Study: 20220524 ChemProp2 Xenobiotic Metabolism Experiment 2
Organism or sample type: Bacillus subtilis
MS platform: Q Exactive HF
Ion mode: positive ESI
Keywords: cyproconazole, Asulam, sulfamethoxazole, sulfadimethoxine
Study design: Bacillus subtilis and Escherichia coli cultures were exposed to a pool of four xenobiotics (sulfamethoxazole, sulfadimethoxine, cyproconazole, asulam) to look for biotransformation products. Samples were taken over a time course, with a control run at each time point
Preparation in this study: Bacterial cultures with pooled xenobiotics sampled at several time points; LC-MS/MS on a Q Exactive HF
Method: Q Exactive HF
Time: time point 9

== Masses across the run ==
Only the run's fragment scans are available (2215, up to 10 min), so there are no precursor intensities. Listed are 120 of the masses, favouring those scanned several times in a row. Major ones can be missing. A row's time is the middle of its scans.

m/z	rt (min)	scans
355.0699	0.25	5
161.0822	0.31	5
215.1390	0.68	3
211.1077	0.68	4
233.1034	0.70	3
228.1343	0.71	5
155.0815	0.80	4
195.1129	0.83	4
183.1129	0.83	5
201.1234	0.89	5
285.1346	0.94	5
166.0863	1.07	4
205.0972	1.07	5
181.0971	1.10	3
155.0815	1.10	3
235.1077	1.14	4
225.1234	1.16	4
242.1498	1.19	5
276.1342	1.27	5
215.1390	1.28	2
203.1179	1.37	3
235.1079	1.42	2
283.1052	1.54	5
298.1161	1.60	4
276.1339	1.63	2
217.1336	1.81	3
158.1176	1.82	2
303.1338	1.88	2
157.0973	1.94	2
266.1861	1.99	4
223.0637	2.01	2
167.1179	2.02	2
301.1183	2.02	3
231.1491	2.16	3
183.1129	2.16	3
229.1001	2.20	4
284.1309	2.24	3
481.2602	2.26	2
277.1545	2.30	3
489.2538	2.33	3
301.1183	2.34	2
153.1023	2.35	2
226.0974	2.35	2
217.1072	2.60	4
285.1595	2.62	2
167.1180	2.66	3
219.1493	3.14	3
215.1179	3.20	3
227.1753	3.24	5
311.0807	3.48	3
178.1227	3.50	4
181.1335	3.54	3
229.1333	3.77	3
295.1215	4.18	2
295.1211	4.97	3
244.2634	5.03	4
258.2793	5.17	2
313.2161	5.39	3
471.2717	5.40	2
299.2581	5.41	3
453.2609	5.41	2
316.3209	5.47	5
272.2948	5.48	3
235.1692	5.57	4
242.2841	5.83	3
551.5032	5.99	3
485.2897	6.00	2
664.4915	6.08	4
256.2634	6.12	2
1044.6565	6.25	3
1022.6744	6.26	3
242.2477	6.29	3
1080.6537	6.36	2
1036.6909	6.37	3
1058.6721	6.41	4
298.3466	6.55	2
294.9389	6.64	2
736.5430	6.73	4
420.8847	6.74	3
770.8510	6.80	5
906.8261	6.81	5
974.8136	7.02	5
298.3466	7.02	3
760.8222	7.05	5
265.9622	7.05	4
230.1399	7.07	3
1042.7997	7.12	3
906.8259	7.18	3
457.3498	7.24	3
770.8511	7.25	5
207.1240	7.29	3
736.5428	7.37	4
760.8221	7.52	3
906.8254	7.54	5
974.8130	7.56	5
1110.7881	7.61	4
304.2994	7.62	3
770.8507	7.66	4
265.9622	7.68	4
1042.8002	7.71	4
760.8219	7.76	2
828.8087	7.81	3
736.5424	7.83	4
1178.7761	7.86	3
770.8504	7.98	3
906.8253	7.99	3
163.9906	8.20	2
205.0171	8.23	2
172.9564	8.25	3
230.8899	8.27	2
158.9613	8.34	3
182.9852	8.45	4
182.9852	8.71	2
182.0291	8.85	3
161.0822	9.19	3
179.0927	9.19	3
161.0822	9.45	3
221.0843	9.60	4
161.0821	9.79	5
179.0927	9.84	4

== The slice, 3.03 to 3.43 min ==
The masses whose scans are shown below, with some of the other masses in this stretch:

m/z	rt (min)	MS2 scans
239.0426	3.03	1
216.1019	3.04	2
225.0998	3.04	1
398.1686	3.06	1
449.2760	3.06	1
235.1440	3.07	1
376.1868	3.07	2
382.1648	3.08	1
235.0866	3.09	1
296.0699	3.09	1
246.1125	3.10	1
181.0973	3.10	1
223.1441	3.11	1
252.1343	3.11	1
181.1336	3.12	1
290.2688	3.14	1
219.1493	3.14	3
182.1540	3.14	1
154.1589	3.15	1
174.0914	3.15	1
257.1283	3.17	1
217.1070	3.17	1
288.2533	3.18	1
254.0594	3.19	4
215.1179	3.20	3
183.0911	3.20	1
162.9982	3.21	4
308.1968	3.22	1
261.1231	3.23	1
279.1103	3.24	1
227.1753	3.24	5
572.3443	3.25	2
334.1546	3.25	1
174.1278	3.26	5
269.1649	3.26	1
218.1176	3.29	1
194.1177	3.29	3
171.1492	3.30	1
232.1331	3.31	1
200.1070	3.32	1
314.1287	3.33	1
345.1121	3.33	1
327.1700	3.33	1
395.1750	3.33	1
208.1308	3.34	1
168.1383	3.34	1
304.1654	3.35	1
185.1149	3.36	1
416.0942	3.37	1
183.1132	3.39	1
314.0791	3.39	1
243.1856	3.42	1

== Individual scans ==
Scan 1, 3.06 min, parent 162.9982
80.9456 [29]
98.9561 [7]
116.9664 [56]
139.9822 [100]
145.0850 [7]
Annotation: Likely inorganic or metal-containing ion.

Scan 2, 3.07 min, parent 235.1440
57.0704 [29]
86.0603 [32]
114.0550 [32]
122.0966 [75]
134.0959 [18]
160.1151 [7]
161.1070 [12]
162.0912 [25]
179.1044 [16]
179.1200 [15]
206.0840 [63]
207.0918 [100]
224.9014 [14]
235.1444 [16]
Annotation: Ion formula C13H19N2O2+; adduct and structure open. This ion alone may not settle the call.
Annotated peaks: 235.1444: C13H19N2O2+ (precursor); 162.0912: C10H12NO+ (loss of C3H7NO); 161.1070: C10H13N2+ (loss of C3H6O2); 134.0959: C9H12N+; 122.0966: C8H12N+; 114.0550: C5H8NO2+; 86.0603: C4H8NO+; 57.0704: C4H9+

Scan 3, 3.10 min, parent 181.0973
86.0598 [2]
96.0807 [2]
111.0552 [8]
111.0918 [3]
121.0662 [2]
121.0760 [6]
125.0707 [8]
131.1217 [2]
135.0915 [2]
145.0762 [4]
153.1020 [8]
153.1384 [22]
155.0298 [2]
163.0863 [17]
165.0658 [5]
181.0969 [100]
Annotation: Ion formula C9H13N2O2+; adduct and structure open.
Annotated peaks: 181.0969: C9H13N2O2+ (precursor); 165.0658: C8H9N2O2+ (loss of CH4); 163.0863: C9H11N2O+ (loss of H2O); 153.1020: C8H13N2O+ (loss of CO); 145.0762: C9H9N2+ (loss of 2 H2O); 135.0915: C8H11N2+ (loss of CH2O2); 125.0707: C6H9N2O+ (loss of C3H4O); 121.0760: C7H9N2+ (loss of C2H4O2); 111.0918: C6H11N2+ (loss of C3H2O2); 111.0552: C5H7N2O+ (loss of C4H6O); 96.0807: C6H10N+ (loss of C3H3NO2); 86.0598: C4H8NO+ (loss of C5H5NO)

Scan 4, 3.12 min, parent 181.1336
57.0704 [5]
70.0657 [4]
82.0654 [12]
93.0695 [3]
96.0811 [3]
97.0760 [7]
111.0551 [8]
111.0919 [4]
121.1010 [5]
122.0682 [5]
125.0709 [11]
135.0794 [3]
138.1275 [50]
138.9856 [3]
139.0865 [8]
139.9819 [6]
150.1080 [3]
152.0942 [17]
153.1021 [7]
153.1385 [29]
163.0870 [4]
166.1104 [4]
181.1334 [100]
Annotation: Best ion formula, uncertain: C10H17N2O+.
Annotated peaks: 181.1334: C10H17N2O+ (precursor); 153.1385: C9H17N2+ (loss of CO); 153.1021: C8H13N2O+ (loss of C2H4); 152.0942: C8H12N2O+•; 139.0865: C7H11N2O+ (loss of C3H6); 138.1275: C9H16N+ (loss of HNCO); 125.0709: C6H9N2O+ (loss of C4H8); 121.1010: C9H13+ (loss of CH4N2O); 111.0919: C6H11N2+ (loss of C4H6O); 111.0551: C5H7N2O+ (loss of C5H10); 97.0760: C5H9N2+ (loss of C5H8O); 96.0811: C6H10N+ (loss of C4H7NO); 93.0695: C7H9+ (loss of C3H8N2O); 82.0654: C5H8N+ (loss of C5H9NO); 70.0657: C4H8N+; 57.0704: C4H9+

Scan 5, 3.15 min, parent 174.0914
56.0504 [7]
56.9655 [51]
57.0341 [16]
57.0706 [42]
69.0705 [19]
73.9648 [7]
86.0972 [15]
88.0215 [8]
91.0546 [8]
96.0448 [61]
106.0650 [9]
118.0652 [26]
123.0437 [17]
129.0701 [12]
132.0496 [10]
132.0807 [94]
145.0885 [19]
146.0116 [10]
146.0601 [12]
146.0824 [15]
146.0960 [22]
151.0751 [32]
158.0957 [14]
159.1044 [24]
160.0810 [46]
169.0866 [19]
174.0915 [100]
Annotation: Ion formula C11H12NO+; adduct and structure open.

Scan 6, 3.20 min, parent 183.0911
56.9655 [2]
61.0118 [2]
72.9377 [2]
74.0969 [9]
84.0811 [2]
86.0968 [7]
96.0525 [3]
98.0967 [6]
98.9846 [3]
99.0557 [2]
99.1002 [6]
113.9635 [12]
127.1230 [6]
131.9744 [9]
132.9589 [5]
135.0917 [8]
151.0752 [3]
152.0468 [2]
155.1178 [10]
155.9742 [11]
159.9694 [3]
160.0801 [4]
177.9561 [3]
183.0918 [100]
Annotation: Fragments with one fitting formula: 135.0917 C8H11N2+, 86.0968 C5H12N+, 74.0969 C4H12N+.

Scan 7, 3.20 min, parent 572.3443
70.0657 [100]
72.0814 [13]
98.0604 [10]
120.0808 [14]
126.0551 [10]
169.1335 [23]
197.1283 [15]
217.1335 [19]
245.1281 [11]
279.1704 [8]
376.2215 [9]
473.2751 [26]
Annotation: Tentatively CC(C)CC(NC(=O)C(Cc1ccccc1)NC(=O)C1CCCN1C(=O)C1CCCN1C(=O)C(N)C(C)C)C(=O)O or a related isomer (C30H45N5O6, [M+H]+).
Annotated peaks: 473.2751: C25H37N4O5+ (loss of C5H9NO); 279.1704: C15H23N2O3+; 245.1281: C14H17N2O2+; 217.1335: C13H17N2O+; 197.1283: C10H17N2O2+; 169.1335: C9H17N2O+; 126.0551: C6H8NO2+; 120.0808: C8H10N+; 98.0604: C5H8NO+; 72.0814: C4H10N+; 70.0657: C4H8N+

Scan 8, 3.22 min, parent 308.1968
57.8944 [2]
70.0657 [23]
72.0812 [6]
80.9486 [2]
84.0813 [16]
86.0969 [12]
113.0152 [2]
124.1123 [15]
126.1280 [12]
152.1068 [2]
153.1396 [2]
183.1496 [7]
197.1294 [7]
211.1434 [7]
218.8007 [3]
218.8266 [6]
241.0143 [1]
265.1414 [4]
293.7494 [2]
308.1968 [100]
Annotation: Likely formula C16H25N3O3 ([M+H]+, ion C16H26N3O3+).
Ranked candidates for C16H25N3O3 [M+H]+: 0.13 CC(C)C1C(=O)N2CCCC2C(=O)N2CCCC2C(=O)N1C (in silico); 0.87 not listed
Annotated peaks: 308.1968: C16H26N3O3+ (precursor); 265.1414: C13H19N3O3+•; 211.1434: C11H19N2O2+ (loss of C5H7NO); 197.1294: C10H17N2O2+; 183.1496: C10H19N2O+; 153.1396: C9H17N2+; 152.1068: C9H14NO+; 126.1280: C8H16N+; 124.1123: C8H14N+; 86.0969: C5H12N+; 84.0813: C5H10N+; 72.0812: C4H10N+; 70.0657: C4H8N+

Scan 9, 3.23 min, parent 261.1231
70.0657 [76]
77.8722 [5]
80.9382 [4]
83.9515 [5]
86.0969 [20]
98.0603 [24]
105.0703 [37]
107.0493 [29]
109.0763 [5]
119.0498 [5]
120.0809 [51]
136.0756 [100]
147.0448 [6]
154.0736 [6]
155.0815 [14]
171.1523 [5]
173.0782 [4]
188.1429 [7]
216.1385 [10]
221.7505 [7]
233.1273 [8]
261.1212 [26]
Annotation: Likely cyclo(tyrosyl-prolyl), O=C1NC(Cc2ccc(O)cc2)C(=O)N2CCCC12 or a close isomer (C14H16N2O3, [M+H]+).
Annotated peaks: 261.1212: C14H17N2O3+ (precursor); 155.0815: C7H11N2O2+; 147.0448: C9H7O2+; 136.0756: C8H10NO+; 120.0809: C8H10N+; 119.0498: C8H7O+; 109.0763: C6H9N2+; 107.0493: C7H7O+; 105.0703: C8H9+; 98.0603: C5H8NO+; 86.0969: C5H12N+; 70.0657: C4H8N+

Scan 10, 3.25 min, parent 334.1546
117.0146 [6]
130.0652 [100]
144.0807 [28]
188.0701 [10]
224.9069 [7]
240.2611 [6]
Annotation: Tentatively O=C(O)C(Cc1c[nH]c2ccccc12)NCc1c[nH]c2ccccc12 (C20H19N3O2, [M+H]+). Class: Indoles and derivatives.
Ranked candidates for C20H19N3O2 [M+H]+: 0.66 O=C(O)C(Cc1c[nH]c2ccccc12)NCc1c[nH]c2ccccc12; 0.34 not listed
Annotated peaks: 188.0701: C11H10NO2+; 144.0807: C10H10N+; 130.0652: C9H8N+

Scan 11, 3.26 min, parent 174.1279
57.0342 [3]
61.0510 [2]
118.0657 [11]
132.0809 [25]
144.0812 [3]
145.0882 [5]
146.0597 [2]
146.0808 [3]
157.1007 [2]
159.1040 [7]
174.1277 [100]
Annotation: Ion formula C12H16N+; adduct and structure open. Possibly formed in the source.
Annotated peaks: 174.1277: C12H16N+ (precursor); 159.1040: C11H13N+•; 157.1007: C12H13+ (loss of NH3); 145.0882: C10H11N+•; 144.0812: C10H10N+ (loss of C2H6); 132.0809: C9H10N+ (loss of C3H6); 118.0657: C8H8N+ (loss of C4H8)

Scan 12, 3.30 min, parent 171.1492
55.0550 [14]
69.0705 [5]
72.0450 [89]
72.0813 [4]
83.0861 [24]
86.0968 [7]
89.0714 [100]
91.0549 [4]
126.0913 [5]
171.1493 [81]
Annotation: Likely formula C9H18N2O ([M+H]+, ion C9H19N2O+).
Ranked candidates for C9H18N2O [M+H]+: 0.38 3-Cyclohexyl-1,1-dimethylurea, CN(C)C(=O)NC1CCCCC1; 0.62 not listed
Annotated peaks: 171.1493: C9H19N2O+ (precursor); 126.0913: C7H12NO+ (loss of C2H7N); 91.0549: C7H7+; 89.0714: C3H9N2O+ (loss of C6H10); 86.0968: C5H12N+ (loss of C4H7NO); 83.0861: C6H11+ (loss of C3H8N2O); 72.0813: C4H10N+ (loss of C5H9NO); 72.0450: C3H6NO+ (loss of C6H13N); 69.0705: C5H9+; 55.0550: C4H7+

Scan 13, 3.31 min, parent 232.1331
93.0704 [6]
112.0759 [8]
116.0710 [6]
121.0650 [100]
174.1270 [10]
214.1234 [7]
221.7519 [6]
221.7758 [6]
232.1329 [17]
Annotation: Tentatively N-[2-(4-hydroxyphenyl)ethyl]hex-5-ynamide, C#CCCCC(=O)NCCc1ccc(O)cc1 (C14H17NO2, [M+H]+). Class: Phenols.
Ranked candidates for C14H17NO2 [M+H]+: 0.56 N-[2-(4-hydroxyphenyl)ethyl]hex-5-ynamide, C#CCCCC(=O)NCCc1ccc(O)cc1; 0.44 not listed
Annotated peaks: 232.1329: C14H18NO2+ (precursor); 214.1234: C14H16NO+ (loss of H2O); 174.1270: C12H16N+ (loss of C2H2O2); 121.0650: C8H9O+; 116.0710: C5H10NO2+; 112.0759: C6H10NO+; 93.0704: C7H9+

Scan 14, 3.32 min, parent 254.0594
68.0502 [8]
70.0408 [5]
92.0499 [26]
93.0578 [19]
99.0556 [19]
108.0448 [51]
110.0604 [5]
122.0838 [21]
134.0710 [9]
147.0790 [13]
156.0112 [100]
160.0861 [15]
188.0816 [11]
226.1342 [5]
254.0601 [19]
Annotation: Likely formula C10H11N3O3S ([M+H]+, ion C10H12N3O3S+).
Annotated peaks: 254.0601: C10H12N3O3S+ (precursor); 188.0816: C10H10N3O+ (loss of H2O2S); 160.0861: C9H10N3+ (loss of CH2O3S); 156.0112: C6H6NO2S+ (loss of C4H6N2O); 147.0790: C8H9N3+•; 134.0710: C7H8N3+; 122.0838: C7H10N2+•; 110.0604: C6H8NO+; 108.0448: C6H6NO+; 99.0556: C4H7N2O+; 93.0578: C6H7N+•; 92.0499: C6H6N+; 68.0502: C4H6N+

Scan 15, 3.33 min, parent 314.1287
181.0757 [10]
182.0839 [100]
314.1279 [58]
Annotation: Likely formula C20H15N3O ([M+H]+, ion C20H16N3O+).
Ranked candidates for C20H15N3O [M+H]+: 0.46 3-(9H-pyrido[3,4-b]indol-1-ylmethyl)-1,3-dihydroindol-2-one, O=C1Nc2ccccc2C1Cc1nccc2c1[nH]c1ccccc12; 0.54 not listed
Annotated peaks: 314.1279: C20H16N3O+ (precursor); 182.0839: C12H10N2+•; 181.0757: C12H9N2+

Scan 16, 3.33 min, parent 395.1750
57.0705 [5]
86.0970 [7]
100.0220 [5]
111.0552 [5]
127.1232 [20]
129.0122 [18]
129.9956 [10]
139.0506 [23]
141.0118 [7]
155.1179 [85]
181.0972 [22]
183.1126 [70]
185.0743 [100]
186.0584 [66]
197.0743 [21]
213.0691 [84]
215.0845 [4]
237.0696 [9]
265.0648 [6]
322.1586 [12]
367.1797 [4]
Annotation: Tentative formulas, best first: C18H27N4O4S+, score 0.10. Fragments with one fitting formula: 155.1179 C8H15N2O+, 139.0506 C6H7N2O2+, 127.1232 C7H15N2+, 86.0970 C5H12N+.

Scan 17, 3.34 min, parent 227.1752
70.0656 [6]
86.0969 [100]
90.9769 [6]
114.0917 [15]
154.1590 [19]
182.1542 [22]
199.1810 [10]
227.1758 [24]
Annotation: Ion formula C12H23N2O2+; adduct and structure open. Class: Carboxylic acids and derivatives.
Annotated peaks: 227.1758: C12H23N2O2+ (precursor); 199.1810: C11H23N2O+ (loss of CO); 182.1542: C11H20NO+ (loss of CH3NO); 154.1590: C10H20N+ (loss of C2H3NO2); 114.0917: C6H12NO+; 86.0969: C5H12N+; 70.0656: C4H8N+

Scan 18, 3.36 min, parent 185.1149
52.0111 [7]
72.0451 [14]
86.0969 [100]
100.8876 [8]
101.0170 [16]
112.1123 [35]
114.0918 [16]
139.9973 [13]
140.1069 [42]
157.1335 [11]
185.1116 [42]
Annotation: Fragments with one fitting formula: 140.1069 C8H14NO+, 114.0918 C6H12NO+, 112.1123 C7H14N+.

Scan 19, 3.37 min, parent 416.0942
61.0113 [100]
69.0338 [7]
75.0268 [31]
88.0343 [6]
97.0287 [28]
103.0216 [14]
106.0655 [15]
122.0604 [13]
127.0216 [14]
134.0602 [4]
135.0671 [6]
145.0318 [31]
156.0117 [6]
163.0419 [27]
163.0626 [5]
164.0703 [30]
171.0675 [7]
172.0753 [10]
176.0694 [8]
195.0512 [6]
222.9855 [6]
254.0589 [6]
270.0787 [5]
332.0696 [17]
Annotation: Likely formula C16H21N3O6S2 ([M+H]+, ion C16H22N3O6S2+).
Ranked candidates for C16H21N3O6S2 [M+H]+: 0.17 CSCC1OC(Nc2ccc(S(=O)(=O)Nc3cc(C)on3)cc2)C(O)C1O (in silico); 0.83 not listed
Annotated peaks: 332.0696: C15H14N3O4S+; 254.0589: C10H12N3O3S+; 195.0512: C7H15O2S2+; 172.0753: C11H10NO+; 164.0703: C9H10NO2+; 156.0117: C6H6NO2S+; 145.0318: C6H9O2S+; 134.0602: C8H8NO+; 127.0216: C6H7OS+; 122.0604: C7H8NO+; 106.0655: C7H8N+; 103.0216: C4H7OS+; 97.0287: C5H5O2+; 75.0268: C3H7S+; 69.0338: C4H5O+; 61.0113: C2H5S+

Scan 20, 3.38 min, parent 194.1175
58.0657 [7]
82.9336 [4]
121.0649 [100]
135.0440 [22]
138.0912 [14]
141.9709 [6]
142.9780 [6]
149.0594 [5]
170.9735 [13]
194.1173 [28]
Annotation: Likely formula C11H15NO2 ([M+H]+, ion C11H16NO2+).
Annotated peaks: 194.1173: C11H16NO2+ (precursor); 149.0594: C9H9O2+ (loss of C2H7N); 138.0912: C8H12NO+ (loss of C3H4O); 135.0440: C8H7O2+ (loss of C3H9N); 121.0649: C8H9O+ (loss of C3H7NO); 58.0657: C3H8N+

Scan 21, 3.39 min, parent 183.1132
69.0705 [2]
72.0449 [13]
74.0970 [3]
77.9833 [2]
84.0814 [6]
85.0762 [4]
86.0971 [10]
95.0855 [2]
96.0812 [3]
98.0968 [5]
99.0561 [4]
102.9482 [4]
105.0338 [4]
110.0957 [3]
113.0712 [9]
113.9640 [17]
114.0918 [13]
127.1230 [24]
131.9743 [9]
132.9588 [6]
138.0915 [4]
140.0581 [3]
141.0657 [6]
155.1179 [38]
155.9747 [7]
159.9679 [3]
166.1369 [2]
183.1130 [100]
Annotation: Best ion formula, uncertain: C9H15N2O2+. The call may need more than this one scan.
Ranked candidates for C9H14N2O2 [M+H]+: 0.14 Cyclo(dehydroala-Leu), C=C1NC(=O)C(CC(C)C)NC1=O; 0.03 Cyclo-(dehydroAla-Ile), C=C1NC(=O)C(C(C)CC)NC1=O; 0.83 not listed
Annotated peaks: 183.1130: C9H15N2O2+ (precursor); 155.1179: C8H15N2O+ (loss of CO); 141.0657: C6H9N2O2+ (loss of C3H6); 138.0915: C8H12NO+ (loss of CH3NO); 127.1230: C7H15N2+ (loss of C2O2); 114.0918: C6H12NO+ (loss of C3H3NO); 113.0712: C5H9N2O+ (loss of C4H6O); 110.0957: C7H12N+ (loss of C2H3NO2); 105.0338: C7H5O+; 99.0561: C4H7N2O+ (loss of C5H8O); 98.0968: C6H12N+ (loss of C3H3NO2); 96.0812: C6H10N+ (loss of C3H5NO2); 95.0855: C7H11+ (loss of C2H4N2O2); 86.0971: C5H12N+ (loss of C4H3NO2); 85.0762: C4H9N2+ (loss of C5H6O2); 84.0814: C5H10N+ (loss of C4H5NO2); 74.0970: C4H12N+; 72.0449: C3H6NO+; 69.0705: C5H9+

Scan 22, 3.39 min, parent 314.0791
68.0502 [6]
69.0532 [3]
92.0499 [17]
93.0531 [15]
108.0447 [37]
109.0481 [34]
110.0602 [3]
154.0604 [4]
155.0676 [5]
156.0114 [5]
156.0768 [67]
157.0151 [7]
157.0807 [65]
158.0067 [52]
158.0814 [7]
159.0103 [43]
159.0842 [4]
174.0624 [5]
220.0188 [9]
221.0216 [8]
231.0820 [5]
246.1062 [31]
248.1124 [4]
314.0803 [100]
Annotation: Fragments with one fitting formula: 156.0768 C6H10N3O2+, 108.0447 C6H6NO+, 92.0499 C6H6N+.

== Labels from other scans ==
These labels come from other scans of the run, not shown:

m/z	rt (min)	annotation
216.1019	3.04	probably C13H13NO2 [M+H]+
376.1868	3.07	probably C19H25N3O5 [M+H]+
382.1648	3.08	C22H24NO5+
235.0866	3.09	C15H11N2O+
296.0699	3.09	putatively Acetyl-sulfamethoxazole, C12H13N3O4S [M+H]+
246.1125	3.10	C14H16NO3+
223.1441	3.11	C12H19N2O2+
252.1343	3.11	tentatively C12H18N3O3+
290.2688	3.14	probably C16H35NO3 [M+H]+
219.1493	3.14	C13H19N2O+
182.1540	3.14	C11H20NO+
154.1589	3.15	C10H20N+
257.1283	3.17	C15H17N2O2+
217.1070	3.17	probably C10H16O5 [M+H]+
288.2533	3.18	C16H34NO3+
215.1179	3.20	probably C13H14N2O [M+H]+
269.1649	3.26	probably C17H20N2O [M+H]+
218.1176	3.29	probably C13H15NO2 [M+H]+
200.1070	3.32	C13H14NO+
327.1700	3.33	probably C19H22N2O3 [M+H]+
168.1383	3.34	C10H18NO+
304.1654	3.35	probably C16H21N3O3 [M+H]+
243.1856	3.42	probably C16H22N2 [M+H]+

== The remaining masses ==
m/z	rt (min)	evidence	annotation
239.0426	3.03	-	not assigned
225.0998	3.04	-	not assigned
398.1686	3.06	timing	probably [M+Na]+ of the molecule that gives 376.1868 (C19H25N3O5)
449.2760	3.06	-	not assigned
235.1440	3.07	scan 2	probably C13H19N2O2+
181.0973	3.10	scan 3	C9H13N2O2+
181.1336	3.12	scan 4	tentatively C10H17N2O+
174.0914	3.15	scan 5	probably C11H12NO+
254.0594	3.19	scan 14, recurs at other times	probably C10H11N3O3S [M+H]+ (perhaps background, or a peak's tail)
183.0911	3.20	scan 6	not assigned
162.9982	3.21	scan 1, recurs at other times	probably an inorganic or metal-containing ion (perhaps background, or a peak's tail)
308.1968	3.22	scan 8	probably C16H25N3O3 [M+H]+
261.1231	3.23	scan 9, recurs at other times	likely cyclo(tyrosyl-prolyl) or an isomer, C14H16N2O3 [M+H]+ (perhaps background, or a peak's tail)
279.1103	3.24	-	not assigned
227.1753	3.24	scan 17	C12H23N2O2+
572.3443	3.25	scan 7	tentatively CC(C)CC(NC(=O)C(Cc1ccccc1)NC(=O)C1CCCN1C(=O)C1CCCN1C(=O)C(N)C(C)C)C(=O)O or an isomer, C30H45N5O6 [M+H]+
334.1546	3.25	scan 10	tentatively O=C(O)C(Cc1c[nH]c2ccccc12)NCc1c[nH]c2ccccc12, C20H19N3O2 [M+H]+
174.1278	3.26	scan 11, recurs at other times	C12H16N+ (perhaps background, or a peak's tail)
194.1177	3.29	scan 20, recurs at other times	probably C11H15NO2 [M+H]+ (perhaps background, or a peak's tail)
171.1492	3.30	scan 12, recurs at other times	probably C9H18N2O [M+H]+ (perhaps background, or a peak's tail)
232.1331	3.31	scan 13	tentatively N-[2-(4-hydroxyphenyl)ethyl]hex-5-ynamide, C14H17NO2 [M+H]+
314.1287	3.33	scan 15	probably C20H15N3O [M+H]+
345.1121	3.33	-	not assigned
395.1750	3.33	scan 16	not assigned
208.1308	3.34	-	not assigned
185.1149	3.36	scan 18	not assigned
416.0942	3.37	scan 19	probably C16H21N3O6S2 [M+H]+
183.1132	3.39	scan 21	tentatively C9H15N2O2+
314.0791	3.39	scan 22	not assigned

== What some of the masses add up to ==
- At 3.07 min, 2 masses probably come from one molecule, C19H25N3O5: 376.1868 [M+H]+ and 398.1686 [M+Na]+.